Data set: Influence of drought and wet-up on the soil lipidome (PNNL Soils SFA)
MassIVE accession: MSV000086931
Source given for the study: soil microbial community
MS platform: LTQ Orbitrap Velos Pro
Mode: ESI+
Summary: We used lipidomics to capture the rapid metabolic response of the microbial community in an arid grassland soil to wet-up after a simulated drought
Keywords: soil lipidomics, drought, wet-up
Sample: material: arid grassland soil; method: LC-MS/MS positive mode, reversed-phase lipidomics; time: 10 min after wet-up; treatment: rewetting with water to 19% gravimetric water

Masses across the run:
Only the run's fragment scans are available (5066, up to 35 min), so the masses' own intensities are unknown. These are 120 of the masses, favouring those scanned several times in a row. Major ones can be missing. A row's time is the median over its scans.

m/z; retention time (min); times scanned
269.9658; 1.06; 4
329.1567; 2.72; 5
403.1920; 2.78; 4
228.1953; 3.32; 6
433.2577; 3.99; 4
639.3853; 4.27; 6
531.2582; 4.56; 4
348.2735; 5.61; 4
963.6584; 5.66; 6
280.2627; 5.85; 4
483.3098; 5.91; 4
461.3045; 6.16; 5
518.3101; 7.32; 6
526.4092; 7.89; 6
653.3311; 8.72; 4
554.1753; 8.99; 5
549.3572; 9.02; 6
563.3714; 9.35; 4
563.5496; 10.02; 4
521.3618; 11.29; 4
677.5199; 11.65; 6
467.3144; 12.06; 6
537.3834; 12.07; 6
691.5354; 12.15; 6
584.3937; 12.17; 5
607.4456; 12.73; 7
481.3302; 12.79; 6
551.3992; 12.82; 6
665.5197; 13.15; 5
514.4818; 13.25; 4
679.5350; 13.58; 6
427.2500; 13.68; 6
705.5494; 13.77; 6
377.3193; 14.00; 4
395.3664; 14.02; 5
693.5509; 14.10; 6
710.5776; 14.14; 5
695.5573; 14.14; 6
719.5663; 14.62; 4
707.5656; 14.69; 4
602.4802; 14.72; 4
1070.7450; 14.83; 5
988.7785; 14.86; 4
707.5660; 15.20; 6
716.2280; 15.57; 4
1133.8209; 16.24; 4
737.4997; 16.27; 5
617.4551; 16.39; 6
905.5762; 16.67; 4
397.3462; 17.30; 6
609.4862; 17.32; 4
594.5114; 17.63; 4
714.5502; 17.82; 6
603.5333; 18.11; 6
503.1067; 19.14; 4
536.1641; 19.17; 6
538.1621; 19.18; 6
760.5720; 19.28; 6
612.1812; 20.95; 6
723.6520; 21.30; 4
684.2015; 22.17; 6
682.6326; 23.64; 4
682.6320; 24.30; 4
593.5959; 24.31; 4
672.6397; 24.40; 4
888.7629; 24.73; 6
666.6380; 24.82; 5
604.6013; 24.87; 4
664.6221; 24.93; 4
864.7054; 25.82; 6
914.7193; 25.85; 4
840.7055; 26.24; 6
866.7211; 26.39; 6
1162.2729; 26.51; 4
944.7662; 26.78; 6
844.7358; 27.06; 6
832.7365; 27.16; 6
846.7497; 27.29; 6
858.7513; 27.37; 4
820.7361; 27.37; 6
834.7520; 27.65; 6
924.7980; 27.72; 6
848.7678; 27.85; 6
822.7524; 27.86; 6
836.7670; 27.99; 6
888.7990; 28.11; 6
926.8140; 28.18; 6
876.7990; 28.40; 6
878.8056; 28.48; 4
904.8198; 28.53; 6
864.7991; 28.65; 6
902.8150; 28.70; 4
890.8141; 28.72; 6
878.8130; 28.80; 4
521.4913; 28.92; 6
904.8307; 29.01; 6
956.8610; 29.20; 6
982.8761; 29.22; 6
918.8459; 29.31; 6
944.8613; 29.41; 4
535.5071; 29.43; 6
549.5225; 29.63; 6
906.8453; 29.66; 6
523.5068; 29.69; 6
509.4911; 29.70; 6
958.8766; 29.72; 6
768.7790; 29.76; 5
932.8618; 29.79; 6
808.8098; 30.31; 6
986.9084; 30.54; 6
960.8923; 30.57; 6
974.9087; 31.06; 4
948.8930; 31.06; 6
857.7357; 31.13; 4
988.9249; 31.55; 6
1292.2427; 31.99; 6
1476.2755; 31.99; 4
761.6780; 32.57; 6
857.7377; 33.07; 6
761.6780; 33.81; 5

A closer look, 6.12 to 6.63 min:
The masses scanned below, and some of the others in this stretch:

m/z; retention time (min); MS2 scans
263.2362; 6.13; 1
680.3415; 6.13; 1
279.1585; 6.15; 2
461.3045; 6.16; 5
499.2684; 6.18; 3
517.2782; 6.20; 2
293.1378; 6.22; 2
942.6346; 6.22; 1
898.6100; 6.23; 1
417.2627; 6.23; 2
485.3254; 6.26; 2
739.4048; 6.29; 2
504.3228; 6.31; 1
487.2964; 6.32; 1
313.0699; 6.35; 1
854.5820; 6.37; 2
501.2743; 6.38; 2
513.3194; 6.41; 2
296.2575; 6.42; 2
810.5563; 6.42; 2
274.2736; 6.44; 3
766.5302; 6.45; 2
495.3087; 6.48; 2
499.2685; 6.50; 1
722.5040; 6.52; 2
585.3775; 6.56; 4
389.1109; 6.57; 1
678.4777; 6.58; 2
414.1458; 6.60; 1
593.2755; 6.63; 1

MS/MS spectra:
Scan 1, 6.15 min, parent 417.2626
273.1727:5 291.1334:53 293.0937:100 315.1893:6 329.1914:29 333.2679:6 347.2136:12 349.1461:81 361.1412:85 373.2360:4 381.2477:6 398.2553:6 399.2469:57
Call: Composition C25H37O5+; not identified further. A better scan would help confirm this. Much of the strong signal is not assigned to this ion.

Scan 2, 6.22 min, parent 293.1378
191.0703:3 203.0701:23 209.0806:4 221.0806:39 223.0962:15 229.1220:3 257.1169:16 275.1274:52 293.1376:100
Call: Composition C16H21O5+; not identified further. Confidence 1.00.
Annotated peaks:
293.1376 = C16H21O5+ (precursor)
275.1274 = C16H19O4+ (loss of H2O)
257.1169 = C16H17O3+ (loss of 2 H2O)
229.1220 = C15H17O2+ (loss of CH2O2 + H2O)
223.0962 = C12H15O4+ (loss of C4H6O)
221.0806 = C12H13O4+ (loss of C4H8O)
209.0806 = C11H13O4+ (loss of C5H8O)
203.0701 = C12H11O3+ (loss of C4H10O2)
191.0703 = C11H11O3+ (loss of C5H10O2)

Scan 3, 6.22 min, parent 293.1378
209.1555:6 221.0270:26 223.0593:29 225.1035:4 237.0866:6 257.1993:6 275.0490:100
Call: Composition C16H21O5+; not identified further. A better scan would help confirm this. Much of the strong signal is not assigned to this ion.

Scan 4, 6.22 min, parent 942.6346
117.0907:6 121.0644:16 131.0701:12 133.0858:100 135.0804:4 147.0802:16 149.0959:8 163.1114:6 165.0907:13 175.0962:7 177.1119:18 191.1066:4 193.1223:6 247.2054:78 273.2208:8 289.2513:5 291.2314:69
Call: [M+NH4]+ of C47H88O17; a weak lead is CCCCCCCCCc1ccc(OCCOCCOCCOCCOCCOCCOCCOCCOCCOCCOCCOCCOCCOCCOCCOCCO)cc1 or something close to it. Confidence 0.51.
Annotated peaks:
291.2314 = C19H31O2+
289.2513 = C20H33O+
273.2208 = C19H29O+
247.2054 = C17H27O+
193.1223 = C12H17O2+
191.1066 = C12H15O2+
177.1119 = C8H17O4+
175.0962 = C8H15O4+
165.0907 = C10H13O2+
163.1114 = C11H15O+
149.0959 = C10H13O+
147.0802 = C10H11O+
135.0804 = C9H11O+
133.0858 = C6H13O3+
131.0701 = C6H11O3+
121.0644 = C8H9O+
117.0907 = C6H13O2+
Ranked candidates for C47H88O17 [M+NH4]+:
0.19 CCCCCCCCCc1ccc(OCCOCCOCCOCCOCCOCCOCCOCCOCCOCCOCCOCCOCCOCCOCCOCCO)cc1
0.05 CCCCCC(C)(CC)c1ccc(OCCOCCOCCOCCOCCOCCOCCOCCOCCOCCOCCOCCOCCOCCOCCOCCO)cc1
0.04 CCCCCCC(C)(C)c1ccc(OCCOCCOCCOCCOCCOCCOCCOCCOCCOCCOCCOCCOCCOCCOCCOCCO)cc1
0.03 CCCC(C)(CC(C)C)c1ccc(OCCOCCOCCOCCOCCOCCOCCOCCOCCOCCOCCOCCOCCOCCOCCOCCO)cc1
0.69 other

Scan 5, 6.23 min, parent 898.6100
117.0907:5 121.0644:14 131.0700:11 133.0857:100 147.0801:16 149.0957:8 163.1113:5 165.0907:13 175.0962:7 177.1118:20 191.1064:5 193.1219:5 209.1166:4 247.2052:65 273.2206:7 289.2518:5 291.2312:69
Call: [M+NH4]+ of C45H84O16; a weak lead is CCCCCCCCCc1ccc(OCCOCCOCCOCCOCCOCCOCCOCCOCCOCCOCCOCCOCCOCCOCCO)cc1 or something close to it. Confidence 0.52.
Annotated peaks:
291.2312 = C19H31O2+
289.2518 = C20H33O+
273.2206 = C19H29O+
247.2052 = C17H27O+
209.1166 = C12H17O3+
193.1219 = C12H17O2+
191.1064 = C12H15O2+
177.1118 = C8H17O4+
175.0962 = C8H15O4+
165.0907 = C10H13O2+
163.1113 = C11H15O+
149.0957 = C10H13O+
147.0801 = C10H11O+
133.0857 = C6H13O3+
131.0700 = C6H11O3+
121.0644 = C8H9O+
117.0907 = C6H13O2+
Ranked candidates for C45H84O16 [M+NH4]+:
0.25 CCCCCCCCCc1ccc(OCCOCCOCCOCCOCCOCCOCCOCCOCCOCCOCCOCCOCCOCCOCCO)cc1
0.04 CCCCCC(C)(CC)c1ccc(OCCOCCOCCOCCOCCOCCOCCOCCOCCOCCOCCOCCOCCOCCOCCO)cc1
0.71 other

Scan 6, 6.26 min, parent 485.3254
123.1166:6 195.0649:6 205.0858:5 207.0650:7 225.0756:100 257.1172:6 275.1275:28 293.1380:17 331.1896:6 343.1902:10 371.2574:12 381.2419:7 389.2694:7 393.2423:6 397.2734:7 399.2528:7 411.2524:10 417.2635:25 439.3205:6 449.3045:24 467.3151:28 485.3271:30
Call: Composition C30H45O5+; not identified further. Confidence 0.99.
Annotated peaks:
485.3271 = C30H45O5+ (precursor)
467.3151 = C30H43O4+ (loss of H2O)
449.3045 = C30H41O3+ (loss of 2 H2O)
439.3205 = C29H43O3+ (loss of CH2O2)
417.2635 = C25H37O5+ (loss of C5H8)
411.2524 = C26H35O4+ (loss of C4H10O)
399.2528 = C25H35O4+ (loss of C5H10O)
397.2734 = C26H37O3+ (loss of C4H8O2)
389.2694 = C24H37O4+ (loss of C6H8O)
381.2419 = C25H33O3+ (loss of C5H12O2)
371.2574 = C24H35O3+ (loss of C6H10O2)
343.1902 = C21H27O4+ (loss of C9H18O)
331.1896 = C20H27O4+ (loss of C10H18O)
293.1380 = C16H21O5+ (loss of C14H24)
275.1275 = C16H19O4+
257.1172 = C16H17O3+
225.0756 = C11H13O5+
207.0650 = C11H11O4+
205.0858 = C12H13O3+
195.0649 = C10H11O4+
123.1166 = C9H15+

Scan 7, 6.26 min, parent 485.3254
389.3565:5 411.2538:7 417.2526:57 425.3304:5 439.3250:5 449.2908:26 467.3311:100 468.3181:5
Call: Composition C30H45O5+; not identified further. A better scan would help confirm this. Much of the strong signal is not assigned to this ion.

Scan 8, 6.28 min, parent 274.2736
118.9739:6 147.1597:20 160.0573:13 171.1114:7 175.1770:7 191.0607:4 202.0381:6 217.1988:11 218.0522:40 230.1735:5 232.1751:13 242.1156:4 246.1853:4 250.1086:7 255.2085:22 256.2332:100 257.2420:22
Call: Ion formula probably C16H36NO2+. Much of the strong signal is not assigned to this ion.

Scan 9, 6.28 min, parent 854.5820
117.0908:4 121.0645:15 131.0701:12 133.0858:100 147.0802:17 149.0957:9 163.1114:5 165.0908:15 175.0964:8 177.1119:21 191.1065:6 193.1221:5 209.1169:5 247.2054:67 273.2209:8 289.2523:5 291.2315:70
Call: [M+NH4]+ of C43H80O15; a weak lead is CCCCCCCCCc1ccc(OCCOCCOCCOCCOCCOCCOCCOCCOCCOCCOCCOCCOCCOCCO)cc1 or something close to it. Confidence 0.52. Likely class: Phenol ethers.
Annotated peaks:
291.2315 = C19H31O2+
289.2523 = C20H33O+
273.2209 = C19H29O+
247.2054 = C17H27O+
209.1169 = C12H17O3+
193.1221 = C12H17O2+
191.1065 = C12H15O2+
177.1119 = C8H17O4+
175.0964 = C8H15O4+
165.0908 = C10H13O2+
163.1114 = C11H15O+
149.0957 = C10H13O+
147.0802 = C10H11O+
133.0858 = C6H13O3+
131.0701 = C6H11O3+
121.0645 = C8H9O+
117.0908 = C6H13O2+
Ranked candidates for C43H80O15 [M+NH4]+:
0.23 CCCCCCCCCc1ccc(OCCOCCOCCOCCOCCOCCOCCOCCOCCOCCOCCOCCOCCOCCO)cc1
0.04 CCC(C)CCC(CC)c1ccc(OCCOCCOCCOCCOCCOCCOCCOCCOCCOCCOCCOCCOCCOCCO)cc1
0.03 CCCCCCC(C)(C)c1ccc(OCCOCCOCCOCCOCCOCCOCCOCCOCCOCCOCCOCCOCCOCCO)cc1
0.70 other

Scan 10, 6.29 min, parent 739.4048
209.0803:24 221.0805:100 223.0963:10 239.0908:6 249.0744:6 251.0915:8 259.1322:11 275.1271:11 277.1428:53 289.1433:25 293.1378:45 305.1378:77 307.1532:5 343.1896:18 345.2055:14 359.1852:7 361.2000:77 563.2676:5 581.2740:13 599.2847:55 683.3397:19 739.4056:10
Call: Ranked ion formulas (unconfirmed): C42H59O11+ 0.60. Top candidate: [M+H]+ of C42H58O11. If C42H59O11+: assigned product ions: 683.3397 C38H51O11+, 599.2847 C33H43O10+, 581.2740 C33H41O9+, 361.2000 C21H29O5+, 359.1852 C21H27O5+, 345.2055 C21H29O4+, 343.1896 C21H27O4+, 307.1532 C17H23O5+, 305.1378 C17H21O5+, 293.1378 C16H21O5+, 289.1433 C17H21O4+, 277.1428 C16H21O4+, 275.1271 C16H19O4+, 259.1322 C16H19O3+, 251.0915 C13H15O5+, 249.0744 C13H13O5+, 239.0908 C12H15O5+, 223.0963 C12H15O4+, 221.0805 C12H13O4+, 209.0803 C11H13O4+.

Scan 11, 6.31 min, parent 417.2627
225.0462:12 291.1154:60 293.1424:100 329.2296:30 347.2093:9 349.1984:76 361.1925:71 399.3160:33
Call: Composition C25H37O5+; not identified further. A better scan would help confirm this. Much of the strong signal is not assigned to this ion.

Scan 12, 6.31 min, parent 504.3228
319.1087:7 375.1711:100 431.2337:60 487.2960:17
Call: Ion formula probably C29H47NO4P+. Confidence 0.59.
Annotated peaks:
487.2960 = C29H44O4P+ (loss of NH3)
431.2337 = C25H36O4P+ (loss of C4H11N)
375.1711 = C21H28O4P+ (loss of C8H19N)
319.1087 = C17H20O4P+ (loss of C12H27N)
Ranked candidates for C29H43O4P [M+NH4]+:
0.47 CC(C)(C)c1cc2c(c(C(C)(C)C)c1)OP(=O)(O)Oc1c(cc(C(C)(C)C)cc1C(C)(C)C)C2
0.53 other

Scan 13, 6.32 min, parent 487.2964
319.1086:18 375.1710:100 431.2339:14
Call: [M+H]+ of C29H43O4P; best candidate, uncertain: CC(C)(C)c1cc2c(c(C(C)(C)C)c1)OP(=O)(O)Oc1c(cc(C(C)(C)C)cc1C(C)(C)C)C2. Confidence 0.54.
Annotated peaks:
431.2339 = C25H36O4P+ (loss of C4H8)
375.1710 = C21H28O4P+ (loss of C8H16)
319.1086 = C17H20O4P+ (loss of C12H24)
Ranked candidates for C29H43O4P [M+H]+:
0.54 CC(C)(C)c1cc2c(c(C(C)(C)C)c1)OP(=O)(O)Oc1c(cc(C(C)(C)C)cc1C(C)(C)C)C2
0.04 CC(C)(C)c1ccc2c(C(C)(C)C)c1Cc1c(C(C)(C)C)ccc(c1C(C)(C)C)OP(=O)(O)O2
0.04 COP1(=O)Oc2c(cc(C(C)(C)C)cc2C(C)(C)C)-c2cc(C(C)(C)C)cc(C(C)(C)C)c2O1
0.04 CC(C)(C)c1cc2c(c(C(C)(C)C)c1)Cc1c(cc(C(C)(C)C)cc1C(C)(C)C)OP(=O)(O)O2
0.34 other

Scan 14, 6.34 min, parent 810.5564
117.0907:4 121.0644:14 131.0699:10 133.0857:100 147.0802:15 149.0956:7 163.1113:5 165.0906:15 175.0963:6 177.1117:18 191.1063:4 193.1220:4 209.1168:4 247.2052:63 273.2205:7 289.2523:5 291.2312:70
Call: [M+NH4]+ of C41H76O14; a weak lead is CCCCCCCCCc1ccc(OCCOCCOCCOCCOCCOCCOCCOCCOCCOCCOCCOCCOCCO)cc1 or something close to it. Confidence 0.53.
Annotated peaks:
291.2312 = C19H31O2+
289.2523 = C20H33O+
273.2205 = C19H29O+
247.2052 = C17H27O+
209.1168 = C12H17O3+
193.1220 = C12H17O2+
191.1063 = C12H15O2+
177.1117 = C8H17O4+
175.0963 = C8H15O4+
165.0906 = C10H13O2+
163.1113 = C11H15O+
149.0956 = C10H13O+
147.0802 = C10H11O+
133.0857 = C6H13O3+
131.0699 = C6H11O3+
121.0644 = C8H9O+
117.0907 = C6H13O2+
Ranked candidates for C41H76O14 [M+NH4]+:
0.38 CCCCCCCCCc1ccc(OCCOCCOCCOCCOCCOCCOCCOCCOCCOCCOCCOCCOCCO)cc1
0.06 CCC(C)CCC(CC)c1ccc(OCCOCCOCCOCCOCCOCCOCCOCCOCCOCCOCCOCCOCCO)cc1
0.05 CCCCCCC(C)(C)c1ccc(OCCOCCOCCOCCOCCOCCOCCOCCOCCOCCOCCOCCOCCO)cc1
0.04 CCCCCC(C)(CC)c1ccc(OCCOCCOCCOCCOCCOCCOCCOCCOCCOCCOCCOCCOCCO)cc1
0.47 other

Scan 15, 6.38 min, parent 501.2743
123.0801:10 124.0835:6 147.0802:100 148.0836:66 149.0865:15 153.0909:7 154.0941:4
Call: Low-mass fragments fit 153.0909 C9H13O2+, 123.0801 C8H11O+.

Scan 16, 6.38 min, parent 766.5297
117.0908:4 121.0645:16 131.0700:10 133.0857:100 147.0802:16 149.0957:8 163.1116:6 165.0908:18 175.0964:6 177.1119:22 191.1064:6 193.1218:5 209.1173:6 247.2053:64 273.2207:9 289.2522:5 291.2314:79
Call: [M+NH4]+ of C39H72O13; a weak lead is CCCCCCCCCc1ccc(OCCOCCOCCOCCOCCOCCOCCOCCOCCOCCOCCOCCO)cc1 or something close to it. Confidence 0.53.
Annotated peaks:
291.2314 = C19H31O2+
289.2522 = C20H33O+
273.2207 = C19H29O+
247.2053 = C17H27O+
209.1173 = C12H17O3+
193.1218 = C12H17O2+
191.1064 = C12H15O2+
177.1119 = C8H17O4+
175.0964 = C8H15O4+
165.0908 = C10H13O2+
163.1116 = C11H15O+
149.0957 = C10H13O+
147.0802 = C10H11O+
133.0857 = C6H13O3+
131.0700 = C6H11O3+
121.0645 = C8H9O+
117.0908 = C6H13O2+
Ranked candidates for C39H72O13 [M+NH4]+:
0.36 CCCCCCCCCc1ccc(OCCOCCOCCOCCOCCOCCOCCOCCOCCOCCOCCOCCO)cc1
0.04 CCC(C)CCC(CC)c1ccc(OCCOCCOCCOCCOCCOCCOCCOCCOCCOCCOCCOCCO)cc1
0.03 CCCCCCC(C)(C)c1ccc(OCCOCCOCCOCCOCCOCCOCCOCCOCCOCCOCCOCCO)cc1
0.57 other

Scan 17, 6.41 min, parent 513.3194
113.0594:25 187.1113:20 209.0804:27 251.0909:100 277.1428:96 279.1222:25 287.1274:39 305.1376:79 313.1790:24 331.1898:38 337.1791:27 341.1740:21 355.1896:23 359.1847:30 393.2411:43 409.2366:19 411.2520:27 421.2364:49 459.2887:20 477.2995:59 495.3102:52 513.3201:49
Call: Composition C31H45O6+; not identified further. Confidence 0.99.
Annotated peaks:
513.3201 = C31H45O6+ (precursor)
495.3102 = C31H43O5+ (loss of H2O)
477.2995 = C31H41O4+ (loss of 2 H2O)
459.2887 = C31H39O3+ (loss of 3 H2O)
411.2520 = C26H35O4+ (loss of C5H10O2)
409.2366 = C26H33O4+ (loss of C5H12O2)
393.2411 = C26H33O3+ (loss of C5H12O3)
359.1847 = C21H27O5+ (loss of C10H18O)
355.1896 = C22H27O4+ (loss of C9H18O2)
341.1740 = C21H25O4+ (loss of C10H20O2)
337.1791 = C22H25O3+ (loss of C9H20O3)
331.1898 = C20H27O4+ (loss of C11H18O2)
313.1790 = C20H25O3+
305.1376 = C17H21O5+
287.1274 = C17H19O4+
279.1222 = C15H19O5+
277.1428 = C16H21O4+
251.0909 = C13H15O5+
209.0804 = C11H13O4+
187.1113 = C13H15O+
113.0594 = C6H9O2+

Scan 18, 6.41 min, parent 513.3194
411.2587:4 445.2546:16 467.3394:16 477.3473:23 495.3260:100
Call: Composition C31H45O6+; not identified further. A better scan would help confirm this. Much of the strong signal is not assigned to this ion.

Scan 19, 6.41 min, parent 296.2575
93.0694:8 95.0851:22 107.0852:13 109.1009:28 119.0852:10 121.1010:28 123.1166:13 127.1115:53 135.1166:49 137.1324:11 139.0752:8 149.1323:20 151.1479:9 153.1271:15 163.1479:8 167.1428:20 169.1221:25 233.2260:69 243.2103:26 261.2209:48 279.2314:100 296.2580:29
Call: Composition C18H34NO2+; not identified further. Confidence 1.00.
Annotated peaks:
296.2580 = C18H34NO2+ (precursor)
279.2314 = C18H31O2+ (loss of NH3)
261.2209 = C18H29O+ (loss of H2O + NH3)
243.2103 = C18H27+ (loss of 2 H2O + NH3)
233.2260 = C17H29+ (loss of CH5NO2)
169.1221 = C10H17O2+ (loss of C8H17N)
167.1428 = C11H19O+ (loss of C7H15NO)
163.1479 = C12H19+ (loss of C6H15NO2)
153.1271 = C10H17O+ (loss of C8H17NO)
151.1479 = C11H19+ (loss of C7H15NO2)
149.1323 = C11H17+ (loss of C7H17NO2)
139.0752 = C8H11O2+ (loss of C10H23N)
137.1324 = C10H17+ (loss of C8H17NO2)
135.1166 = C10H15+ (loss of C8H19NO2)
127.1115 = C8H15O+ (loss of C10H19NO)
123.1166 = C9H15+ (loss of C9H19NO2)
121.1010 = C9H13+ (loss of C9H21NO2)
119.0852 = C9H11+
109.1009 = C8H13+ (loss of C10H21NO2)
107.0852 = C8H11+ (loss of C10H23NO2)
95.0851 = C7H11+
93.0694 = C7H9+

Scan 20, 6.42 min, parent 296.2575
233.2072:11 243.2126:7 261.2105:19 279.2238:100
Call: Composition C18H34NO2+; not identified further. A better scan would help confirm this. Much of the strong signal is not assigned to this ion.

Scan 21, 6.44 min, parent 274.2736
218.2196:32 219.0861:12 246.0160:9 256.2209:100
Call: Composition C16H36NO2+; not identified further. Much of the strong signal is not assigned to this ion.

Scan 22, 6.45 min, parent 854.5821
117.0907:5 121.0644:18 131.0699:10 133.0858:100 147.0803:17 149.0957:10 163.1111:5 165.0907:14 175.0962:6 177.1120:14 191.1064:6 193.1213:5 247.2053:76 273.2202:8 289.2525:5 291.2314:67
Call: [M+NH4]+ of C43H80O15; a weak lead is CCCCCCCCCc1ccc(OCCOCCOCCOCCOCCOCCOCCOCCOCCOCCOCCOCCOCCOCCO)cc1 or something close to it. Confidence 0.52.
Annotated peaks:
291.2314 = C19H31O2+
289.2525 = C20H33O+
273.2202 = C19H29O+
247.2053 = C17H27O+
193.1213 = C12H17O2+
191.1064 = C12H15O2+
177.1120 = C8H17O4+
175.0962 = C8H15O4+
165.0907 = C10H13O2+
163.1111 = C11H15O+
149.0957 = C10H13O+
147.0803 = C10H11O+
133.0858 = C6H13O3+
131.0699 = C6H11O3+
121.0644 = C8H9O+
117.0907 = C6H13O2+
Ranked candidates for C43H80O15 [M+NH4]+:
0.23 CCCCCCCCCc1ccc(OCCOCCOCCOCCOCCOCCOCCOCCOCCOCCOCCOCCOCCOCCO)cc1
0.04 CCC(C)CCC(CC)c1ccc(OCCOCCOCCOCCOCCOCCOCCOCCOCCOCCOCCOCCOCCOCCO)cc1
0.03 CCCCCCC(C)(C)c1ccc(OCCOCCOCCOCCOCCOCCOCCOCCOCCOCCOCCOCCOCCOCCO)cc1
0.70 other

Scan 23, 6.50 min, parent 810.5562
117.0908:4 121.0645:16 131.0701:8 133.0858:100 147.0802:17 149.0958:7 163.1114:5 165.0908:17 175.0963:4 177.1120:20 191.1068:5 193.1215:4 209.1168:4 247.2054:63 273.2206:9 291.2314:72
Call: [M+NH4]+ of C41H76O14; a weak lead is CCCCCCCCCc1ccc(OCCOCCOCCOCCOCCOCCOCCOCCOCCOCCOCCOCCOCCO)cc1 or something close to it. Confidence 0.53.
Annotated peaks:
291.2314 = C19H31O2+
273.2206 = C19H29O+
247.2054 = C17H27O+
209.1168 = C12H17O3+
193.1215 = C12H17O2+
191.1068 = C12H15O2+
177.1120 = C8H17O4+
175.0963 = C8H15O4+
165.0908 = C10H13O2+
163.1114 = C11H15O+
149.0958 = C10H13O+
147.0802 = C10H11O+
133.0858 = C6H13O3+
131.0701 = C6H11O3+
121.0645 = C8H9O+
117.0908 = C6H13O2+
Ranked candidates for C41H76O14 [M+NH4]+:
0.38 CCCCCCCCCc1ccc(OCCOCCOCCOCCOCCOCCOCCOCCOCCOCCOCCOCCOCCO)cc1
0.06 CCC(C)CCC(CC)c1ccc(OCCOCCOCCOCCOCCOCCOCCOCCOCCOCCOCCOCCOCCO)cc1
0.05 CCCCCCC(C)(C)c1ccc(OCCOCCOCCOCCOCCOCCOCCOCCOCCOCCOCCOCCOCCO)cc1
0.04 CCCCCC(C)(CC)c1ccc(OCCOCCOCCOCCOCCOCCOCCOCCOCCOCCOCCOCCOCCO)cc1
0.47 other

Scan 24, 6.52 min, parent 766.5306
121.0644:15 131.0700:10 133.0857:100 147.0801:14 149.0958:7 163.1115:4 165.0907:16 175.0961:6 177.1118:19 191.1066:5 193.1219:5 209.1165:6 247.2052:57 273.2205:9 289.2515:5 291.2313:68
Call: [M+NH4]+ of C39H72O13; a weak lead is CCCCCCCCCc1ccc(OCCOCCOCCOCCOCCOCCOCCOCCOCCOCCOCCOCCO)cc1 or something close to it. Confidence 0.53.
Annotated peaks:
291.2313 = C19H31O2+
289.2515 = C20H33O+
273.2205 = C19H29O+
247.2052 = C17H27O+
209.1165 = C12H17O3+
193.1219 = C12H17O2+
191.1066 = C12H15O2+
177.1118 = C8H17O4+
175.0961 = C8H15O4+
165.0907 = C10H13O2+
163.1115 = C11H15O+
149.0958 = C10H13O+
147.0801 = C10H11O+
133.0857 = C6H13O3+
131.0700 = C6H11O3+
121.0644 = C8H9O+
Ranked candidates for C39H72O13 [M+NH4]+:
0.36 CCCCCCCCCc1ccc(OCCOCCOCCOCCOCCOCCOCCOCCOCCOCCOCCOCCO)cc1
0.04 CCC(C)CCC(CC)c1ccc(OCCOCCOCCOCCOCCOCCOCCOCCOCCOCCOCCOCCO)cc1
0.03 CCCCCCC(C)(C)c1ccc(OCCOCCOCCOCCOCCOCCOCCOCCOCCOCCOCCOCCO)cc1
0.57 other

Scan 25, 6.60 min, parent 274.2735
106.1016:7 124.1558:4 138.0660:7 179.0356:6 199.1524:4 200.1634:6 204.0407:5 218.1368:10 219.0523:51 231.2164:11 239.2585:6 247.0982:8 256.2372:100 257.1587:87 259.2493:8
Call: Ion formula probably C16H36NO2+. Much of the strong signal is not assigned to this ion.

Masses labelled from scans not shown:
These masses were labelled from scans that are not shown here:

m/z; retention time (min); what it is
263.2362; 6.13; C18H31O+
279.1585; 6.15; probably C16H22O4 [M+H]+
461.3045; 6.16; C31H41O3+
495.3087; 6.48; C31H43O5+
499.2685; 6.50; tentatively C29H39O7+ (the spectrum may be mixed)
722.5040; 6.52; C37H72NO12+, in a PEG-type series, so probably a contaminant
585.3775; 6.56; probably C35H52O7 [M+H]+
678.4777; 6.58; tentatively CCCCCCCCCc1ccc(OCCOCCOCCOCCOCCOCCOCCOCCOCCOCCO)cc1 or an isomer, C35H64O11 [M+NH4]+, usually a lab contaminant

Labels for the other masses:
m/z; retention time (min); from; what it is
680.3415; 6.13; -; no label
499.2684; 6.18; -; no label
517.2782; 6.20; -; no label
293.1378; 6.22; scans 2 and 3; C16H21O5+
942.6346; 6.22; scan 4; tentatively CCCCCCCCCc1ccc(OCCOCCOCCOCCOCCOCCOCCOCCOCCOCCOCCOCCOCCOCCOCCOCCO)cc1 or an isomer, C47H88O17 [M+NH4]+, usually a lab contaminant
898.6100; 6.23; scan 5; tentatively CCCCCCCCCc1ccc(OCCOCCOCCOCCOCCOCCOCCOCCOCCOCCOCCOCCOCCOCCOCCO)cc1 or an isomer, C45H84O16 [M+NH4]+, usually a lab contaminant
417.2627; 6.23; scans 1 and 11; probably C25H37O5+ (the spectrum may be mixed)
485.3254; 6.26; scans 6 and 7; C30H45O5+
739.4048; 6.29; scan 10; no label
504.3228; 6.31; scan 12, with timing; probably [M+NH4]+ of the molecule that gives 487.2964 (C29H43O4P), usually a lab contaminant
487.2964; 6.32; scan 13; tentatively CC(C)(C)c1cc2c(c(C(C)(C)C)c1)OP(=O)(O)Oc1c(cc(C(C)(C)C)cc1C(C)(C)C)C2, C29H43O4P [M+H]+, usually a lab contaminant
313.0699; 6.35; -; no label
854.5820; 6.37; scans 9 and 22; tentatively CCCCCCCCCc1ccc(OCCOCCOCCOCCOCCOCCOCCOCCOCCOCCOCCOCCOCCOCCO)cc1 or an isomer, C43H80O15 [M+NH4]+, usually a lab contaminant
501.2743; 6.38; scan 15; no label
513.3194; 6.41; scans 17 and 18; C31H45O6+
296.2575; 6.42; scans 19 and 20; C18H34NO2+
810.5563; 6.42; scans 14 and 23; tentatively CCCCCCCCCc1ccc(OCCOCCOCCOCCOCCOCCOCCOCCOCCOCCOCCOCCOCCO)cc1 or an isomer, C41H76O14 [M+NH4]+, usually a lab contaminant
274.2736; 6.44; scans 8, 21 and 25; tentatively C16H36NO2+ (the spectrum may be mixed)
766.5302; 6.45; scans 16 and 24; tentatively CCCCCCCCCc1ccc(OCCOCCOCCOCCOCCOCCOCCOCCOCCOCCOCCOCCO)cc1 or an isomer, C39H72O13 [M+NH4]+, usually a lab contaminant
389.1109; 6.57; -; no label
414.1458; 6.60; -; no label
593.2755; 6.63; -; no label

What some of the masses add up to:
- At 6.32 min, 2 masses probably come from one molecule, tentatively CC(C)(C)c1cc2c(c(C(C)(C)C)c1)OP(=O)(O)Oc1c(cc(C(C)(C)C)cc1C(C)(C)C)C2 (C29H43O4P), usually a lab contaminant: 487.2964 [M+H]+ and 504.3228 [M+NH4]+.